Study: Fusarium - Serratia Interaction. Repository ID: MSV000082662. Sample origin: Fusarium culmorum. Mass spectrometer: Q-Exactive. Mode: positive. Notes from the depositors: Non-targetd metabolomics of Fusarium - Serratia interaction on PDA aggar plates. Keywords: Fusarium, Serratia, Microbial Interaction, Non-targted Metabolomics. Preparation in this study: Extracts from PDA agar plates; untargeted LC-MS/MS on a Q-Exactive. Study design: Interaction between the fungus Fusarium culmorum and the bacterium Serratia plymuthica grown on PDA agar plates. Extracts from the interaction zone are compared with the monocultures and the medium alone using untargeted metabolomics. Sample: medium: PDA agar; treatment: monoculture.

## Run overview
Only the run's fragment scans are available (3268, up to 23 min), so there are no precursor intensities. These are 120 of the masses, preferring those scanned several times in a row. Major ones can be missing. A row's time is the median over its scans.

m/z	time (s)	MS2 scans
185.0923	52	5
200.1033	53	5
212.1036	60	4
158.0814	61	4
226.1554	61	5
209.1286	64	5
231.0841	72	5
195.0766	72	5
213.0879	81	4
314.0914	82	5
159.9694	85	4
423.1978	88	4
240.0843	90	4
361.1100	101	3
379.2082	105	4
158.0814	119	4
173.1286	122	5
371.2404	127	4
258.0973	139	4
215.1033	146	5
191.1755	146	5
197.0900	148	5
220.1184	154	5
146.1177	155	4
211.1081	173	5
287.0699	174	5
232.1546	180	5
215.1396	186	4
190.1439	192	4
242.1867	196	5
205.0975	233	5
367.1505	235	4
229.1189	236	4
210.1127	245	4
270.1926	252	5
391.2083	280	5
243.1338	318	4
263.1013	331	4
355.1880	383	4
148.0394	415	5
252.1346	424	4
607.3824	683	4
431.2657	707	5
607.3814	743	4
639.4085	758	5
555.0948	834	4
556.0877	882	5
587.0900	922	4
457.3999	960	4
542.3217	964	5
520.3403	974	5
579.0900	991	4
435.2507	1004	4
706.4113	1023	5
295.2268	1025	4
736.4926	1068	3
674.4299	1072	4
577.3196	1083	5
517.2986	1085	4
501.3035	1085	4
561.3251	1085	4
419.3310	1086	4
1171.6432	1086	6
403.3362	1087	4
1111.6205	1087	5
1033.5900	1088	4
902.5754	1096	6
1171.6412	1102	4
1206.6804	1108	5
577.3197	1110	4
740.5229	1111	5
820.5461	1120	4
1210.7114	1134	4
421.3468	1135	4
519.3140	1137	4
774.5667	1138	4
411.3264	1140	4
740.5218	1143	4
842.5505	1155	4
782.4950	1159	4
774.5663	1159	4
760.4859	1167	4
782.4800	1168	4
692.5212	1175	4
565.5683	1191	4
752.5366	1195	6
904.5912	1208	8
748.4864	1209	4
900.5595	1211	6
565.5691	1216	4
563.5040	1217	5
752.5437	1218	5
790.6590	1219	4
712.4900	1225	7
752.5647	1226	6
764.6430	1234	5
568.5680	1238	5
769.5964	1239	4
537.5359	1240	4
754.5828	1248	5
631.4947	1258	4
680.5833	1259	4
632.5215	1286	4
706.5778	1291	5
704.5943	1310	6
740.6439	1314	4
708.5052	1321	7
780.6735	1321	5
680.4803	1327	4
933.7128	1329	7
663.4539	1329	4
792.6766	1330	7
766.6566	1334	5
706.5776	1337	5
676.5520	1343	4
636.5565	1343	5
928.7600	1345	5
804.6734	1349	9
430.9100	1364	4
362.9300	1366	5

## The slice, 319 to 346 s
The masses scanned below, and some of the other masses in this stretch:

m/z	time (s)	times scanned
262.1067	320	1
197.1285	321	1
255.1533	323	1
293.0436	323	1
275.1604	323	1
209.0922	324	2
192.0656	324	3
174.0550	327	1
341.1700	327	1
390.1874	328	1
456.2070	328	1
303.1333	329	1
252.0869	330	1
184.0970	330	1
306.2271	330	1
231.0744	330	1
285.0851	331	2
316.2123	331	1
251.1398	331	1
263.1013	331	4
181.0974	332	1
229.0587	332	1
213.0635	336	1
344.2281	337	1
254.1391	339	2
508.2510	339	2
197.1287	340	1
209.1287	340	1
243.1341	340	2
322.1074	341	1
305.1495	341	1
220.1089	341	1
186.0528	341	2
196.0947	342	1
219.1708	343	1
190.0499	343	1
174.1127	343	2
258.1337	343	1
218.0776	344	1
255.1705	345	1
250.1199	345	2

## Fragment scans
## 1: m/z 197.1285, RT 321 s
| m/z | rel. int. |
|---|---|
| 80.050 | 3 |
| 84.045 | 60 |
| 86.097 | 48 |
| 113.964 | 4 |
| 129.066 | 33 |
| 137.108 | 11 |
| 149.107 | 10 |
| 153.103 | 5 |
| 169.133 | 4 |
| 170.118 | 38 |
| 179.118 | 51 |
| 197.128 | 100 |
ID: Composition C10H17N2O2+; not identified further. (p = 1.00). Class: Carboxylic acids and derivatives. Possibly formed in the source.
Peak formulas, by exact mass:
- 80.050 C5H6N+
- 84.045 C4H6NO+
- 86.097 C5H12N+
- 129.066 C5H9N2O2+ (loss of C5H8)
- 137.108 C8H13N2+ (loss of C2H4O2)
- 149.107 C9H13N2+ (loss of CH4O2)
- 153.103 C8H13N2O+ (loss of C2H4O)
- 169.133 C9H17N2O+ (loss of CO)
- 170.118 C9H16NO2+ (loss of HCN)
- 179.118 C10H15N2O+ (loss of H2O)
- 197.128 C10H17N2O2+ (precursor)

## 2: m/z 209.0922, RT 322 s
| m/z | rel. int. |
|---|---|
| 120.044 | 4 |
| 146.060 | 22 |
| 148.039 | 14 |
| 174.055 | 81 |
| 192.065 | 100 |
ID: Composition C10H13N2O3+; not identified further. (p = 1.00).
Peak formulas, by exact mass:
- 146.060 C9H8NO+ (loss of CH5NO2)
- 148.039 C8H6NO2+ (loss of C2H7NO)
- 174.055 C10H8NO2+ (loss of H2O + NH3)
- 192.065 C10H10NO3+ (loss of NH3)

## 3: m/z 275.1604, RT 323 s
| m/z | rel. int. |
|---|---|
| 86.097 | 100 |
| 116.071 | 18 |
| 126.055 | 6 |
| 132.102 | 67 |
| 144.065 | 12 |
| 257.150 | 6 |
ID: Ion C12H23N2O5+, likely [M+H]+ of C12H22N2O5; structure open. (p = 0.96). Class: Carboxylic acids and derivatives.
Peak formulas, by exact mass:
- 86.097 C5H12N+
- 116.071 C5H10NO2+
- 126.055 C6H8NO2+
- 132.102 C6H14NO2+
- 144.065 C6H10NO3+
- 257.150 C12H21N2O4+ (loss of H2O)

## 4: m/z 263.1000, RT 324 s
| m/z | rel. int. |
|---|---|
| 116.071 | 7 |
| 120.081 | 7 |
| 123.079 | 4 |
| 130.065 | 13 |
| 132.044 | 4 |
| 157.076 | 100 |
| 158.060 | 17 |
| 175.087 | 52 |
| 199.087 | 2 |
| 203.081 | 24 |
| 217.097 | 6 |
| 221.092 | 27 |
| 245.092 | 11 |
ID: Ion C13H15N2O4+, likely [M+H]+ of C13H14N2O4; structure open. (p = 0.78).
Peak formulas, by exact mass:
- 116.071 C5H10NO2+
- 120.081 C8H10N+
- 130.065 C9H8N+
- 157.076 C10H9N2+
- 158.060 C10H8NO+
- 175.087 C10H11N2O+ (loss of C3H4O3)
- 203.081 C11H11N2O2+ (loss of C2H4O2)
- 217.097 C12H13N2O2+ (loss of CH2O2)
- 221.092 C11H13N2O3+ (loss of C2H2O)
- 245.092 C13H13N2O3+ (loss of H2O)

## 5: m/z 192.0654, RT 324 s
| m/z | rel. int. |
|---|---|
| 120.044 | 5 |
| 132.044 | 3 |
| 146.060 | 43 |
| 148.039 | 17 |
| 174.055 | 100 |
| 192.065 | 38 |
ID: Composition C10H10NO3+; not identified further. (p = 1.00).
Peak formulas, by exact mass:
- 120.044 C7H6NO+ (loss of C3H4O2)
- 146.060 C9H8NO+ (loss of CH2O2)
- 148.039 C8H6NO2+ (loss of C2H4O)
- 174.055 C10H8NO2+ (loss of H2O)
- 192.065 C10H10NO3+ (precursor)

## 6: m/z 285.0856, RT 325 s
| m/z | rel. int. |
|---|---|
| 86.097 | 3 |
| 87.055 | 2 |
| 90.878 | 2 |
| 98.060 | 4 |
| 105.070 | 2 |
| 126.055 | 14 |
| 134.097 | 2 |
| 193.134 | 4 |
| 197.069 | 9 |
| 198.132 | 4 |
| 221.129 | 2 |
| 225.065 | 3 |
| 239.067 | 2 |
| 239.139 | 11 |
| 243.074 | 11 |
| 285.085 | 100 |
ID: Ion C13H14N2NaO4+, likely [M+Na]+ of C13H14N2O4; structure open. (p = 0.95).
Candidates for C13H14N2O4 [M+Na]+, with the chance of each:
- 2-acetamido-3-(5-hydroxy-1H-indol-3-yl)propanoic acid, CC(=O)NC(Cc1c[nH]c2ccc(O)cc12)C(=O)O: 14%
- CC(=O)NC(Cc1c[nH]c2cc(O)ccc12)C(=O)O: 5%
- not listed: 81%
Peak formulas, by exact mass:
- 87.055 C3H7N2O+
- 98.060 C5H8NO+
- 105.070 C8H9+
- 126.055 C6H8NO2+
- 134.097 C9H12N+
- 197.069 C10H10N2NaO+ (loss of C3H4O3)
- 225.065 C11H10N2NaO2+ (loss of C2H4O2)
- 243.074 C11H12N2NaO3+ (loss of C2H2O)
- 285.085 C13H14N2NaO4+ (precursor)

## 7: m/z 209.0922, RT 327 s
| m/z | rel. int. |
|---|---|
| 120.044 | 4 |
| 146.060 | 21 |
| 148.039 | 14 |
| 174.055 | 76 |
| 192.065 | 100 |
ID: Composition C10H13N2O3+; not identified further. (p = 1.00).
Peak formulas, by exact mass:
- 120.044 C7H6NO+ (loss of C3H7NO2)
- 146.060 C9H8NO+ (loss of CH5NO2)
- 148.039 C8H6NO2+ (loss of C2H7NO)
- 174.055 C10H8NO2+ (loss of H2O + NH3)
- 192.065 C10H10NO3+ (loss of NH3)

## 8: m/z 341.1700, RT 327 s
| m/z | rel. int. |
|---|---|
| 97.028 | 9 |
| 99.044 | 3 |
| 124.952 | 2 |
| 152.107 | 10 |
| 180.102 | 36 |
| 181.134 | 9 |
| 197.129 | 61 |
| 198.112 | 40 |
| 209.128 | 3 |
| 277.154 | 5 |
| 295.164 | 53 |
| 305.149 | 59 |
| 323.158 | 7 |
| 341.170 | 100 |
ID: Composition C16H25N2O6+; not identified further. (p = 1.00).
Candidates for C16H24N2O6 [M+H]+, with the chance of each:
- Miridesap, O=C(O)C1CCCN1C(=O)CCCCC(=O)N1CCCC1C(=O)O: 19%
- not listed: 81%
Peak formulas, by exact mass:
- 97.028 C5H5O2+
- 99.044 C5H7O2+
- 152.107 C9H14NO+
- 180.102 C10H14NO2+
- 181.134 C10H17N2O+
- 197.129 C10H17N2O2+
- 198.112 C10H16NO3+
- 209.128 C11H17N2O2+
- 277.154 C15H21N2O3+ (loss of CH2O2 + H2O)
- 295.164 C15H23N2O4+ (loss of CH2O2)
- 305.149 C16H21N2O4+ (loss of 2 H2O)
- 341.170 C16H25N2O6+ (precursor)

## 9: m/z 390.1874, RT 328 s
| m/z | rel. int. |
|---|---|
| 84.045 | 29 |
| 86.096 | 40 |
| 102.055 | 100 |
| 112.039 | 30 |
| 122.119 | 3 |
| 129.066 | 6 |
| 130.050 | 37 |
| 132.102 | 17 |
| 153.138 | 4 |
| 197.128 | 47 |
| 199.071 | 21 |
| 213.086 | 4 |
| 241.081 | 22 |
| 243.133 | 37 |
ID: Ion C16H28N3O8+, likely [M+H]+ of C16H27N3O8; structure open. (p = 0.99).
Peak formulas, by exact mass:
- 84.045 C4H6NO+
- 86.096 C5H12N+
- 102.055 C4H8NO2+
- 112.039 C5H6NO2+
- 129.066 C5H9N2O2+
- 130.050 C5H8NO3+
- 132.102 C6H14NO2+
- 153.138 C9H17N2+
- 197.128 C10H17N2O2+
- 199.071 C8H11N2O4+
- 241.081 C10H13N2O5+
- 243.133 C11H19N2O4+

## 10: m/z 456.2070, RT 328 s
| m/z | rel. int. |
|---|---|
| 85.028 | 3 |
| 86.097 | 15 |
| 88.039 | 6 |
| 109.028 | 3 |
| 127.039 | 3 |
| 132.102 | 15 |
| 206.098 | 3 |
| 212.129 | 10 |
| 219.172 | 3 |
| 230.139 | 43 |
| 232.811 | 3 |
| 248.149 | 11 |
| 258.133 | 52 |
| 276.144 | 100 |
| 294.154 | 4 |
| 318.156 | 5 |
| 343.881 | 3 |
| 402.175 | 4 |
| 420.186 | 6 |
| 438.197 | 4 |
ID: Ion C18H34NO12+, likely [M+H]+ of C18H33NO12; structure open. (p = 0.95).
Candidates for C18H33NO12 [M+H]+, with the chance of each:
- CC(C)CC(NCC1(O)OCC(O)C(OC2OC(CO)C(O)C(O)C2O)C1O)C(=O)O: 20%
- CC(C)CC(NCC1(O)OC(CO)C(OC2OC(CO)C(O)C(O)C2O)C1O)C(=O)O: 13%
- not listed: 67%
Peak formulas, by exact mass:
- 86.097 C5H12N+
- 88.039 C3H6NO2+
- 132.102 C6H14NO2+
- 212.129 C11H18NO3+
- 230.139 C11H20NO4+
- 248.149 C11H22NO5+
- 258.133 C12H20NO5+
- 276.144 C12H22NO6+
- 294.154 C12H24NO7+
- 318.156 C14H24NO7+
- 420.186 C18H30NO10+ (loss of 2 H2O)

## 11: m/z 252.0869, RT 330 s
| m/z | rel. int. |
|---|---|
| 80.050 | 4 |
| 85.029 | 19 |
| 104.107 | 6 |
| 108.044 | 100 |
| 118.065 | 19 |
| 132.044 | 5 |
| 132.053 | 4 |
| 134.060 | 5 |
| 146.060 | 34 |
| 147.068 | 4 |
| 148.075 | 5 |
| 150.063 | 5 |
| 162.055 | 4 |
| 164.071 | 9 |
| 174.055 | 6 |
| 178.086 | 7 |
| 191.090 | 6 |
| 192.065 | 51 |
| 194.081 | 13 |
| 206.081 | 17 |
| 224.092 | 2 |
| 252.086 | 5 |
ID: Ion C12H14NO5+, likely [M+H]+ of C12H13NO5; structure open. (p = 0.81).
Peak formulas, by exact mass:
- 80.050 C5H6N+
- 85.029 C4H5O2+
- 108.044 C6H6NO+
- 118.065 C8H8N+
- 132.044 C8H6NO+
- 134.060 C8H8NO+
- 146.060 C9H8NO+
- 148.075 C9H10NO+
- 162.055 C9H8NO2+ (loss of C3H6O3)
- 164.071 C9H10NO2+ (loss of C3H4O3)
- 174.055 C10H8NO2+ (loss of C2H6O3)
- 178.086 C10H12NO2+ (loss of C2H2O3)
- 192.065 C10H10NO3+ (loss of C2H4O2)
- 194.081 C10H12NO3+ (loss of C2H2O2)
- 206.081 C11H12NO3+ (loss of CH2O2)
- 252.086 C12H14NO5+ (precursor)

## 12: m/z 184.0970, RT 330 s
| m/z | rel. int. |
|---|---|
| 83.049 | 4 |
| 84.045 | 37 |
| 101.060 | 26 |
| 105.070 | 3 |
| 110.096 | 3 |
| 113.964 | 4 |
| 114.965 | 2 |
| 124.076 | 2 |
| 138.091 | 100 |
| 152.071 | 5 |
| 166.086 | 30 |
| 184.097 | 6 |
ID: Composition C9H14NO3+; not identified further. (p = 1.00).
Peak formulas, by exact mass:
- 84.045 C4H6NO+
- 101.060 C5H9O2+ (loss of C4H5NO)
- 138.091 C8H12NO+ (loss of CH2O2)
- 152.071 C8H10NO2+ (loss of CH4O)
- 166.086 C9H12NO2+ (loss of H2O)
- 184.097 C9H14NO3+ (precursor)

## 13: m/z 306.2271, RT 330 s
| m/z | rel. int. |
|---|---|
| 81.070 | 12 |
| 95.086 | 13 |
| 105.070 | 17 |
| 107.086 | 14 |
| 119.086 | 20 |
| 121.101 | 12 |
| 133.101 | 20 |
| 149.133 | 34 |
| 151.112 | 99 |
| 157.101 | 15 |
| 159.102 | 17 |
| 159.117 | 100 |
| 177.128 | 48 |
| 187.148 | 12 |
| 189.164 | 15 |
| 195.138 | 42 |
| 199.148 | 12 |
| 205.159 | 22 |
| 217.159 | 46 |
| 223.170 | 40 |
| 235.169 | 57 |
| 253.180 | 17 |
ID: Ion C15H32NO5+, likely [M+NH4]+ of C15H28O5; structure open. (p = 0.94).
Peak formulas, by exact mass:
- 81.070 C6H9+
- 95.086 C7H11+
- 105.070 C8H9+
- 107.086 C8H11+
- 119.086 C9H11+
- 121.101 C9H13+
- 133.101 C10H13+
- 149.133 C11H17+
- 151.112 C10H15O+
- 157.101 C12H13+
- 159.102 C8H15O3+
- 159.117 C12H15+
- 177.128 C12H17O+
- 187.148 C14H19+
- 189.164 C14H21+
- 195.138 C12H19O2+
- 205.159 C14H21O+
- 217.159 C15H21O+
- 223.170 C14H23O2+
- 235.169 C15H23O2+
- 253.180 C15H25O3+ (loss of 2 H2O + NH3)

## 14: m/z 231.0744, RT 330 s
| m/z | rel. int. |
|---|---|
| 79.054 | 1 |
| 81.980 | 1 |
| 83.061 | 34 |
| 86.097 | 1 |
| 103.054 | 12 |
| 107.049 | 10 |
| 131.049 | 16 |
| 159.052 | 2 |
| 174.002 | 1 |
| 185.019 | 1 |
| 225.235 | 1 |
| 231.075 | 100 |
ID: Composition C10H12N2NaO3+; not identified further. Another ion of the same compound would help confirm this. (p = 0.91).
Peak formulas, by exact mass:
- 79.054 C6H7+
- 83.061 C4H7N2+
- 103.054 C8H7+
- 107.049 C7H7O+
- 131.049 C9H7O+
- 159.052 C7H8N2NaO+ (loss of C3H4O2)
- 231.075 C10H12N2NaO3+ (precursor)

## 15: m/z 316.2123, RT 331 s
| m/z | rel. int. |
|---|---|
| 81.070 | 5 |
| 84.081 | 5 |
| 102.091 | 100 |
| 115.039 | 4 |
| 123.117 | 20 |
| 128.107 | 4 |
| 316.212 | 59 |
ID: Ion C16H30NO5+, likely [M+H]+ of C16H29NO5; structure open. (p = 0.91). Class: Fatty Acyls.
Candidates for C16H29NO5 [M+H]+, with the chance of each:
- COC(=O)CCC(=O)OCCN1C(C)(C)CC(O)CC1(C)C: 11%
- CC1(C)CC(OC(=O)CCCC(=O)O)CC(C)(C)N1CCO (in silico): 3%
- COC(=O)CCC(=O)OC1CC(C)(C)N(CCO)C(C)(C)C1 (in silico): 3%
- not listed: 83%
Peak formulas, by exact mass:
- 81.070 C6H9+
- 84.081 C5H10N+
- 102.091 C5H12NO+
- 115.039 C5H7O3+
- 123.117 C9H15+
- 316.212 C16H30NO5+ (precursor)

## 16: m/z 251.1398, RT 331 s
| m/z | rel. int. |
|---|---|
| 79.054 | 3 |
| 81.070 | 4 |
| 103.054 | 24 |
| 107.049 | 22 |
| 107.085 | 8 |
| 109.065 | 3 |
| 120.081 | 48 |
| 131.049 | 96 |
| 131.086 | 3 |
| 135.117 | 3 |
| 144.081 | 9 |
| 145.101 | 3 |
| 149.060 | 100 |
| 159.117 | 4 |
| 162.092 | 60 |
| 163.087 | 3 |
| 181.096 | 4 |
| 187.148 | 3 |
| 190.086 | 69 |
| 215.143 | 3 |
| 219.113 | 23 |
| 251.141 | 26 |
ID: Tentative composition C13H19N2O3+. (p = 0.60).
Peak formulas, by exact mass:
- 81.070 C6H9+
- 103.054 C8H7+
- 107.049 C7H7O+
- 107.085 C8H11+
- 120.081 C8H10N+
- 131.049 C9H7O+
- 144.081 C10H10N+
- 149.060 C9H9O2+
- 159.117 C12H15+ (loss of CH4N2O3)
- 162.092 C10H12NO+ (loss of C3H7NO2)
- 190.086 C11H12NO2+ (loss of C2H7NO)
- 219.113 C12H15N2O2+ (loss of CH4O)
- 251.141 C13H19N2O3+ (precursor)

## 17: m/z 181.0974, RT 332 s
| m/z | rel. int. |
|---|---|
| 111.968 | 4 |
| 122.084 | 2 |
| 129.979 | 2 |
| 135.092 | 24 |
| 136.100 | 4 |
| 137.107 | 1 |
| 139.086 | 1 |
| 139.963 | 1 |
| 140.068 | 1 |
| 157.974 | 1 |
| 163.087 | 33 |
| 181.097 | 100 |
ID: Composition C9H13N2O2+; not identified further. (p = 1.00).
Peak formulas, by exact mass:
- 135.092 C8H11N2+ (loss of CH2O2)
- 136.100 C8H12N2+•
- 163.087 C9H11N2O+ (loss of H2O)
- 181.097 C9H13N2O2+ (precursor)

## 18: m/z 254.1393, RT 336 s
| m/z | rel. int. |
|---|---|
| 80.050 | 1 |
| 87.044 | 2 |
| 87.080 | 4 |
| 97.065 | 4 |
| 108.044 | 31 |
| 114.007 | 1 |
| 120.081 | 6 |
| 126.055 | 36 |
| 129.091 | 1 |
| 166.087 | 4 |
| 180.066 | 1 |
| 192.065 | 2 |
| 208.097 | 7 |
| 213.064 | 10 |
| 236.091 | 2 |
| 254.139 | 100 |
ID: Composition C13H20NO4+; not identified further. (p = 0.99).
Peak formulas, by exact mass:
- 87.044 C4H7O2+
- 87.080 C5H11O+
- 97.065 C6H9O+
- 108.044 C6H6NO+
- 120.081 C8H10N+
- 126.055 C6H8NO2+
- 129.091 C7H13O2+
- 166.087 C9H12NO2+ (loss of C4H8O2)
- 180.066 C9H10NO3+ (loss of C4H10O)
- 192.065 C10H10NO3+
- 208.097 C11H14NO3+ (loss of C2H6O)
- 254.139 C13H20NO4+ (precursor)

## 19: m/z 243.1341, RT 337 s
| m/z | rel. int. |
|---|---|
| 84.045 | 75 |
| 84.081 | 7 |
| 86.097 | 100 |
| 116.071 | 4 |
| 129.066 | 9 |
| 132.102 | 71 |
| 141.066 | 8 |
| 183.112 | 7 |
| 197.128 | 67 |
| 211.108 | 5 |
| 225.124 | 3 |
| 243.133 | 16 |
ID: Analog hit: Pyroglutamylvaline | CC(C)C(NC(=O)C1CCC(=O)N1)C(=O)O | [M+H]+ | delta +14.0157 | +CH2. (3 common, 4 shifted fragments) Ion C11H19N2O4+, neutral C11H18N2O4. Most simply one more CH2 (methylated form or homolog), position undetermined. The link is tentative.
Peak formulas, by exact mass:
- 84.045 C4H6NO+
- 84.081 C5H10N+
- 86.097 C5H12N+
- 116.071 C5H10NO2+
- 129.066 C5H9N2O2+
- 132.102 C6H14NO2+
- 183.112 C9H15N2O2+ (loss of C2H4O2)
- 197.128 C10H17N2O2+ (loss of CH2O2)
- 211.108 C10H15N2O3+ (loss of CH4O)
- 225.124 C11H17N2O3+ (loss of H2O)
- 243.133 C11H19N2O4+ (precursor)

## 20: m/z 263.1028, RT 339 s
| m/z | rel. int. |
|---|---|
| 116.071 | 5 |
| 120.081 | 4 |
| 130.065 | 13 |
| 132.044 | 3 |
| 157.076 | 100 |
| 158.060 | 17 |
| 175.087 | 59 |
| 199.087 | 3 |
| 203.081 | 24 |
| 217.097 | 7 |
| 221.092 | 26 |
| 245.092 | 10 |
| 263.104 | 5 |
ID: Ion C13H15N2O4+, likely [M+H]+ of C13H14N2O4; structure open. (p = 0.99). Class: Indoles and derivatives.
Candidates for C13H14N2O4 [M+H]+, with the chance of each:
- CC(=O)N1C(C(=O)O)CC2(O)c3ccccc3NC12: 40%
- 2-acetamido-3-(2-oxo-1,3-dihydroindol-3-yl)propanoic acid, CC(=O)NC(CC1C(=O)Nc2ccccc21)C(=O)O: 16%
- not listed: 44%
Peak formulas, by exact mass:
- 116.071 C5H10NO2+
- 130.065 C9H8N+
- 157.076 C10H9N2+
- 158.060 C10H8NO+
- 175.087 C10H11N2O+ (loss of C3H4O3)
- 203.081 C11H11N2O2+ (loss of C2H4O2)
- 217.097 C12H13N2O2+ (loss of CH2O2)
- 221.092 C11H13N2O3+ (loss of C2H2O)
- 245.092 C13H13N2O3+ (loss of H2O)
- 263.104 C13H15N2O4+ (precursor)

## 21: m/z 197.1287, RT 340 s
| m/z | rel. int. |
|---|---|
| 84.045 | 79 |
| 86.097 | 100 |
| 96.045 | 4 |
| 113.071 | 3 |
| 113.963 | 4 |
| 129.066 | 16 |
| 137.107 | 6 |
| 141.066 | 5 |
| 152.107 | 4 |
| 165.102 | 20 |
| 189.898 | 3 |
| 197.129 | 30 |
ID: Composition C10H17N2O2+; not identified further. (p = 0.93). Class: Carboxylic acids and derivatives.
Peak formulas, by exact mass:
- 84.045 C4H6NO+
- 86.097 C5H12N+
- 96.045 C5H6NO+
- 129.066 C5H9N2O2+ (loss of C5H8)
- 137.107 C8H13N2+ (loss of C2H4O2)
- 141.066 C6H9N2O2+ (loss of C4H8)
- 152.107 C9H14NO+ (loss of CH3NO)
- 165.102 C9H13N2O+ (loss of CH4O)
- 197.129 C10H17N2O2+ (precursor)

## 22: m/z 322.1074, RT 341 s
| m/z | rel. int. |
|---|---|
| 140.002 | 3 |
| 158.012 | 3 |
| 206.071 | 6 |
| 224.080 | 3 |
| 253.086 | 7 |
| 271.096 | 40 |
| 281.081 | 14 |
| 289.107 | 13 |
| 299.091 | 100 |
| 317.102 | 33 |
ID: Likely metal adduct ion. (p = 0.56)

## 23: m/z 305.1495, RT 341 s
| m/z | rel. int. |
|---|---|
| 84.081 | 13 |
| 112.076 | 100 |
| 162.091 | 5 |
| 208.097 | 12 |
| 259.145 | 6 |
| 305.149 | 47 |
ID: Ion C16H21N2O4+, likely [M+H]+ of C16H20N2O4; structure open. (p = 0.95). Class: Carboxylic acids and derivatives.
Candidates for C16H20N2O4 [M+H]+, with the chance of each:
- CC(=O)N1CCCC1C(=O)NC(Cc1ccccc1)C(=O)O: 23%
- CC(=O)NC(Cc1ccccc1)C(=O)N1CCCC1C(=O)O: 4%
- not listed: 73%
Peak formulas, by exact mass:
- 84.081 C5H10N+
- 112.076 C6H10NO+
- 162.091 C10H12NO+
- 208.097 C11H14NO3+ (loss of C5H7NO)
- 259.145 C15H19N2O2+ (loss of CH2O2)
- 305.149 C16H21N2O4+ (precursor)

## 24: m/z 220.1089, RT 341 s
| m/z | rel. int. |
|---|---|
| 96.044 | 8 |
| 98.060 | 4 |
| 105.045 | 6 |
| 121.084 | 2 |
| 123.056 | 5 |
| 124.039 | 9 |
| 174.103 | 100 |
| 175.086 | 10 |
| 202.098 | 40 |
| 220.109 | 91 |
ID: Likely N-(2-oxopiperidin-3-yl)pyridine-2-carboxamide, O=C(NC1CCCNC1=O)c1ccccn1 (C11H13N3O2, [M+H]+). (p = 0.75).
Candidates for C11H13N3O2 [M+H]+, with the chance of each:
- N-(2-oxopiperidin-3-yl)pyridine-2-carboxamide, O=C(NC1CCCNC1=O)c1ccccn1: 75%
- not listed: 25%
Peak formulas, by exact mass:
- 96.044 C5H6NO+
- 105.045 C6H5N2+
- 123.056 C6H7N2O+ (piece *NC(=O)c1ccccn1)
- 124.039 C6H6NO2+ (loss of C5H8N2)
- 174.103 C10H12N3+ (loss of CH2O2)
- 175.086 C10H11N2O+ (loss of CH3NO)
- 202.098 C11H12N3O+ (loss of H2O)
- 220.109 C11H14N3O2+ (precursor)

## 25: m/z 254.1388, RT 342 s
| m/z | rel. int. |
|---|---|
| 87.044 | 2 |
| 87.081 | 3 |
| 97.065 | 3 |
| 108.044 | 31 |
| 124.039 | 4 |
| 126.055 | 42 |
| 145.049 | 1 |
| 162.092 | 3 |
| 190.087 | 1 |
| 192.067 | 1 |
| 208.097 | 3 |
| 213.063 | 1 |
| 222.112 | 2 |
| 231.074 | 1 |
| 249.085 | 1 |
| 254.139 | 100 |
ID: Composition C13H20NO4+; not identified further. (p = 0.99).
Peak formulas, by exact mass:
- 87.081 C5H11O+
- 97.065 C6H9O+
- 108.044 C6H6NO+
- 124.039 C6H6NO2+
- 126.055 C6H8NO2+
- 162.092 C10H12NO+ (loss of C3H8O3)
- 208.097 C11H14NO3+ (loss of C2H6O)
- 254.139 C13H20NO4+ (precursor)

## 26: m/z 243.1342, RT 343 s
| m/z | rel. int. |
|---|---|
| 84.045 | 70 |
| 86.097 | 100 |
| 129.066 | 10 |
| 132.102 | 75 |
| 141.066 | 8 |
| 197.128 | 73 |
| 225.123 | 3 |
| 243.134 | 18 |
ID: Ion C11H19N2O4+, likely [M+H]+ of C11H18N2O4; structure open. (p = 0.83). Class: Carboxylic acids and derivatives.
Candidates for C11H18N2O4 [M+H]+, with the chance of each:
- 3-(5-butan-2-yl-3,6-dioxopiperazin-2-yl)propanoic acid, CCC(C)C1NC(=O)C(CCC(=O)O)NC1=O: 7%
- PyroglutamylIsoleucine, CCC(C)C(NC(=O)C1CCC(=O)N1)C(=O)O: 6%
- Pyroglutamylleucine, CC(C)CC(NC(=O)C1CCC(=O)N1)C(=O)O: 5%
- not listed: 82%
Peak formulas, by exact mass:
- 84.045 C4H6NO+
- 86.097 C5H12N+
- 129.066 C5H9N2O2+
- 132.102 C6H14NO2+
- 141.066 C6H9N2O2+
- 197.128 C10H17N2O2+ (loss of CH2O2)
- 243.134 C11H19N2O4+ (precursor)

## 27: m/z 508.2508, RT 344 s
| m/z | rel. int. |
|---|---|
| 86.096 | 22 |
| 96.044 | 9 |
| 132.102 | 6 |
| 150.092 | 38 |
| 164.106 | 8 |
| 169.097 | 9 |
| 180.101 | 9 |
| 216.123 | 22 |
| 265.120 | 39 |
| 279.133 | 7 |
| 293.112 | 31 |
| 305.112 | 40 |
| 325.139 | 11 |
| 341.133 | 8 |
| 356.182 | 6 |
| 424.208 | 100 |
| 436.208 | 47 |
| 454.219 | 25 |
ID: Neutral losses: 3 H2O to 454.219. Small ions: 169.097 C8H13N2O2+, 150.092 C9H12NO+, 132.102 C6H14NO2+, 96.044 C5H6NO+, 86.096 C5H12N+.

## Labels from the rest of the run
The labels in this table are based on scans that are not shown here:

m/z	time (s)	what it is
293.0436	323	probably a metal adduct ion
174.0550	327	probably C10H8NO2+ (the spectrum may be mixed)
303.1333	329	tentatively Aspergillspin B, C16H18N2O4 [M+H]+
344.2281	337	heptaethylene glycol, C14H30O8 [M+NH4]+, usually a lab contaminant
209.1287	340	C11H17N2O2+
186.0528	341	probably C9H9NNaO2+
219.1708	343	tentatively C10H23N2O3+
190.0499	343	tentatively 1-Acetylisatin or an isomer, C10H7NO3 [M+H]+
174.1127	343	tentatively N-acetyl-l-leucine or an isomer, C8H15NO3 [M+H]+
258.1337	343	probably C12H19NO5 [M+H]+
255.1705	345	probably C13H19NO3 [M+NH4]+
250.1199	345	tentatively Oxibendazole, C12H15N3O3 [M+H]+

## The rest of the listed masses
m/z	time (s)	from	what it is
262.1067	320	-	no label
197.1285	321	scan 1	C10H17N2O2+
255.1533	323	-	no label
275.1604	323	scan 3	probably C12H22N2O5 [M+H]+
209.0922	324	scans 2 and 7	C10H13N2O3+
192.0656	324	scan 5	C10H10NO3+
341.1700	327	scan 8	C16H25N2O6+
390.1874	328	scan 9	probably C16H27N3O8 [M+H]+
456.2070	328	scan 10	probably C18H33NO12 [M+H]+
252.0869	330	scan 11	probably C12H13NO5 [M+H]+
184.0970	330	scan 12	C9H14NO3+
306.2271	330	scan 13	probably C15H28O5 [M+NH4]+
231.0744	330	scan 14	probably C10H12N2NaO3+
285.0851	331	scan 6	probably C13H14N2O4 [M+Na]+
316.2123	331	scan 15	probably C16H29NO5 [M+H]+
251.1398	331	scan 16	tentatively C13H19N2O3+
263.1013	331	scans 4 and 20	probably C13H14N2O4 [M+H]+
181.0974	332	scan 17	C9H13N2O2+
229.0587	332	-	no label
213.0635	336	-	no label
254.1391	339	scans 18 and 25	C13H20NO4+
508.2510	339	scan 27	no label
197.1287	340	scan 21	C10H17N2O2+
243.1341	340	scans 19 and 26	probably C11H18N2O4 [M+H]+
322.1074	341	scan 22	probably a metal adduct ion
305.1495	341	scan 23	probably C16H20N2O4 [M+H]+
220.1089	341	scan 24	likely N-(2-oxopiperidin-3-yl)pyridine-2-carboxamide, C11H13N3O2 [M+H]+
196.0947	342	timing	probably [M+Na]+ of the molecule that gives 174.1127 (tentatively N-acetyl-l-leucine or an isomer)
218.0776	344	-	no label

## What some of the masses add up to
- At 343 s, 2 masses probably come from one molecule, tentatively N-acetyl-l-leucine or an isomer (C8H15NO3): 174.1127 [M+H]+ and 196.0947 [M+Na]+.